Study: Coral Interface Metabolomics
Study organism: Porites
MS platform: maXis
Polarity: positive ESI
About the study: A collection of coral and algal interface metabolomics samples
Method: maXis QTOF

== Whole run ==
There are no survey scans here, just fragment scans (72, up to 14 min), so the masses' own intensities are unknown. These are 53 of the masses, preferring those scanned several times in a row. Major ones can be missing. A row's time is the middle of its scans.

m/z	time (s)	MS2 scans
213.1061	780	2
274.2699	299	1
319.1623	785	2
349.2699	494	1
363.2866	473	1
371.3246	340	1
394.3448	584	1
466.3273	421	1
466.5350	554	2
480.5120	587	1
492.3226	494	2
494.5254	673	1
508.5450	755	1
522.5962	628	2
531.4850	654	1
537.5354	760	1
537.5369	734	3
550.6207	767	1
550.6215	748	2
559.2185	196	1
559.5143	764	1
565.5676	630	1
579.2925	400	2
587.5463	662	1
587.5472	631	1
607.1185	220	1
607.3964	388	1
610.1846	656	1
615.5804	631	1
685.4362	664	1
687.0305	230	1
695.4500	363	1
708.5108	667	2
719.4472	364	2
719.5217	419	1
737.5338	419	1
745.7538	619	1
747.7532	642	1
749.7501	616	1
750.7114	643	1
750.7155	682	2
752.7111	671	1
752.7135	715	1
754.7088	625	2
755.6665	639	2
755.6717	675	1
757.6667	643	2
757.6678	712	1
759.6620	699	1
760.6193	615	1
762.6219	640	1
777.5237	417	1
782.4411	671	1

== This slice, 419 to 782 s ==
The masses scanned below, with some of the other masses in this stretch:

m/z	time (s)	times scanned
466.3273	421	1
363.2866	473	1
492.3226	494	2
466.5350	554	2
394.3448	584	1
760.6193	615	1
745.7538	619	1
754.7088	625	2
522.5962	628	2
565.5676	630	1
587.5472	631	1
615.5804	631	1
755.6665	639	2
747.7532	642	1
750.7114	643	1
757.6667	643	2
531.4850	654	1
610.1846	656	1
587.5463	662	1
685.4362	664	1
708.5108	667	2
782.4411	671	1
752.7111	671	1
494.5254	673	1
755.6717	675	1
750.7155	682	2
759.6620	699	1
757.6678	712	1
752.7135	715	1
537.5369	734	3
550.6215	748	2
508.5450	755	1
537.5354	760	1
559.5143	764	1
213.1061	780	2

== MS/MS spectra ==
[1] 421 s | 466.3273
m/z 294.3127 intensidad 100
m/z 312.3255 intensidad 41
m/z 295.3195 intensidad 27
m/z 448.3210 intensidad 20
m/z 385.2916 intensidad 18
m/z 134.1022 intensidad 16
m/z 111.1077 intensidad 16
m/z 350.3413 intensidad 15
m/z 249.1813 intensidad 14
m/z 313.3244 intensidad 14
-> Tentative composition C23H49NO6P+.

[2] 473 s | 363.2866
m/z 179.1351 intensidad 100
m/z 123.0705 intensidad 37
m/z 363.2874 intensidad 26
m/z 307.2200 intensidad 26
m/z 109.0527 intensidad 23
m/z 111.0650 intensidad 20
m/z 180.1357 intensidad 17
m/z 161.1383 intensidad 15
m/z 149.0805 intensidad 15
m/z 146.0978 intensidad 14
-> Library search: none. No formula scored well.

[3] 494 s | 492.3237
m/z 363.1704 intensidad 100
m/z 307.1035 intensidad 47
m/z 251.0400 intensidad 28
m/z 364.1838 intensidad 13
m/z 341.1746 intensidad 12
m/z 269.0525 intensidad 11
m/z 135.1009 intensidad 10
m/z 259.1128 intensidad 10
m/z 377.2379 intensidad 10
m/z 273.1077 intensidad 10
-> Tentative composition C28H47NO4P+. Estimated probability 0.74.
Annotated peaks: 259.1128 C19H15O+ | 341.1746 C17H28NO4P+• | 363.1704 C20H28O4P+ loss of C8H19N

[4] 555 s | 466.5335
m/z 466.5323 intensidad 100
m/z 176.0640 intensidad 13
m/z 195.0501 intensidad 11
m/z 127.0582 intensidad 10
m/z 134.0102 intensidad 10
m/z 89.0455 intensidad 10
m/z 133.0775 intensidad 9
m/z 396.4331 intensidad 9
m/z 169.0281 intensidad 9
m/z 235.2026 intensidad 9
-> Tentative composition C32H68N+. This scan alone may not settle the call.

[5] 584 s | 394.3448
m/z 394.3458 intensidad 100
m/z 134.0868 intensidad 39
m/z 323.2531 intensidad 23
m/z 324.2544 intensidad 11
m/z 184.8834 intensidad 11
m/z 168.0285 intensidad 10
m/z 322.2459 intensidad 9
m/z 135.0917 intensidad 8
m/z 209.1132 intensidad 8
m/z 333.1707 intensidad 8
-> Tentative composition C28H44N+. This scan alone may not settle the call.

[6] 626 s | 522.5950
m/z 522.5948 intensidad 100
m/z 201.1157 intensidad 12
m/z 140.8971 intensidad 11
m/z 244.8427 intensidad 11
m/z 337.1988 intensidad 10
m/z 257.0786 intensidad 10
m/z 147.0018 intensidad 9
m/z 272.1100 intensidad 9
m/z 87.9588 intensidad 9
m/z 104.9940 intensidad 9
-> Tentative composition C36H76N+. This scan alone may not settle the call.

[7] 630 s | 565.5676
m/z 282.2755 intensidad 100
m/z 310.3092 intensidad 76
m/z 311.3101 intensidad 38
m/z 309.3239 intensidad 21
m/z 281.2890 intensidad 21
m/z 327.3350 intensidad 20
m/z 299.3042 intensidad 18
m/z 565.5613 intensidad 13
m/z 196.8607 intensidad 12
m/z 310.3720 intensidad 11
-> Tentative composition C36H73N2O2+. Some main peaks are unassigned, so the spectrum may be mixed.

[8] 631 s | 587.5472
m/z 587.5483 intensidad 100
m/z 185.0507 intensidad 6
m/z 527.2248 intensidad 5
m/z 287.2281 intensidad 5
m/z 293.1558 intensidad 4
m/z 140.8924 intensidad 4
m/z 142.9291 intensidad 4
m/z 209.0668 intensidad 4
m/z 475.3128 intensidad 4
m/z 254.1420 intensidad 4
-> Ion formula C36H72N2NaO2+; adduct and structure open. Another ion of the same compound would help confirm this.

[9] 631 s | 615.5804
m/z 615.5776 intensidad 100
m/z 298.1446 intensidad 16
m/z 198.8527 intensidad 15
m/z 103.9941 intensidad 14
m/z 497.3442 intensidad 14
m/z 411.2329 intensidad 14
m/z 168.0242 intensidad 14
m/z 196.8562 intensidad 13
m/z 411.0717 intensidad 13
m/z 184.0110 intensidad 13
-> Tentative composition C38H76N2NaO2+. Another ion of the same compound would help confirm this. Some main peaks are unassigned, so the spectrum may be mixed.

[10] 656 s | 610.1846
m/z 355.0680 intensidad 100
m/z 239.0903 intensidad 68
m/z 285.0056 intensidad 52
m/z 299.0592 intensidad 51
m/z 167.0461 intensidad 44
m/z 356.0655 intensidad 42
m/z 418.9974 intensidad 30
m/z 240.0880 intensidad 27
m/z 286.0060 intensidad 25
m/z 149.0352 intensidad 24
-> Likely siloxane background ion. This scan alone may not settle the call. Estimated probability 0.93.

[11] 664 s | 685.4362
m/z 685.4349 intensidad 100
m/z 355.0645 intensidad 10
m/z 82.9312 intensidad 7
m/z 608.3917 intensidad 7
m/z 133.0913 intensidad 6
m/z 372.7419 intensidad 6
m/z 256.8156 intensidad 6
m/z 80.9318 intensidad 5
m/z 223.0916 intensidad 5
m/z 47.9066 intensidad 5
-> Ion formula C42H63NaO4P+; adduct and structure open. Another ion of the same compound would help confirm this.

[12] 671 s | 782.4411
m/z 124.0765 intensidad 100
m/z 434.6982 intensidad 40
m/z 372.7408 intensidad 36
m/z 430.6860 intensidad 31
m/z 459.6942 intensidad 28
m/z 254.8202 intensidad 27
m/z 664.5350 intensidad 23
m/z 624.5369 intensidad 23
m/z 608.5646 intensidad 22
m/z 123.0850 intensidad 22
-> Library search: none. No formula scored well. By mass alone: 124.0765 C7H10NO+.

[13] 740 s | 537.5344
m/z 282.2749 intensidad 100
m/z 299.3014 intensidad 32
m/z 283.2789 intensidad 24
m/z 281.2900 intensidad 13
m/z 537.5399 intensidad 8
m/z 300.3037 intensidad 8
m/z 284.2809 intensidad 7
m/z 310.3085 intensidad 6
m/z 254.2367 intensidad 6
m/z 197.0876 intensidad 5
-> Tentative composition C34H69N2O2+. Some main peaks are unassigned, so the spectrum may be mixed.

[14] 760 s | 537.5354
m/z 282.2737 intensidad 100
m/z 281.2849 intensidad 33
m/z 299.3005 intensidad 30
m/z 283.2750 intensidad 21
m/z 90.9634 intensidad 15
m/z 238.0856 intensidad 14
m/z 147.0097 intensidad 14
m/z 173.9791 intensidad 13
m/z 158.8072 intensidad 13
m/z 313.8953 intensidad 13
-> Likely formula C34H68N2O2 ([M+H]+, ion C34H69N2O2+). Some main peaks are unassigned, so the spectrum may be mixed.

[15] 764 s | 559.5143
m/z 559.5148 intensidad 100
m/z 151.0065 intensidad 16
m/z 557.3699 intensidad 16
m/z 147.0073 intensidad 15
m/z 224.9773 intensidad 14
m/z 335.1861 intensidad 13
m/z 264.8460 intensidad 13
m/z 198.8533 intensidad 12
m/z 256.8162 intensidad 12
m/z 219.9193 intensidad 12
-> Tentative composition C34H68N2NaO2+. Another ion of the same compound would help confirm this.

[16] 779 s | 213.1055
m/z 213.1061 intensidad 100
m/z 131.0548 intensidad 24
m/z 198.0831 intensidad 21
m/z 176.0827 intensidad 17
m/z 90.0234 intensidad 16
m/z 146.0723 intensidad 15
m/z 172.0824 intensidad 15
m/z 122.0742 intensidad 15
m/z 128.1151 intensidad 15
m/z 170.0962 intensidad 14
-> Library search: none. No formula scored well.

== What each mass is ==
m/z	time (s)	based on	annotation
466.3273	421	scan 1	tentatively C23H49NO6P+
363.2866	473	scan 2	unknown
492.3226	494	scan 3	tentatively C28H47NO4P+
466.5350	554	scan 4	tentatively C32H68N+
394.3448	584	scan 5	tentatively C28H44N+
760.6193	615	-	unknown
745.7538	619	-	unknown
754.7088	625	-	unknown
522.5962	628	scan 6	tentatively C36H76N+
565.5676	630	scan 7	tentatively C36H73N2O2+ (the spectrum may be mixed)
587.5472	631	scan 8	probably C36H72N2NaO2+
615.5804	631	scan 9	tentatively C38H76N2NaO2+ (the spectrum may be mixed)
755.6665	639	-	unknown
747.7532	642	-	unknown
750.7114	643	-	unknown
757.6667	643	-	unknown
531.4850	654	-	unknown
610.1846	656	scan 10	probably a siloxane background ion
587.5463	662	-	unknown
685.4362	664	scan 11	probably C42H63NaO4P+
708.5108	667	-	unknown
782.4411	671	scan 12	unknown
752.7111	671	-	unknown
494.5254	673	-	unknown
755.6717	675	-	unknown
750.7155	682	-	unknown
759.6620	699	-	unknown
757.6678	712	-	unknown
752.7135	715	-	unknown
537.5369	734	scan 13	tentatively C34H69N2O2+ (the spectrum may be mixed)
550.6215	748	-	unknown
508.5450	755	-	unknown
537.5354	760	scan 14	probably C34H68N2O2 [M+H]+ (the spectrum may be mixed)
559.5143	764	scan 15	tentatively C34H68N2NaO2+
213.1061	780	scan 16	unknown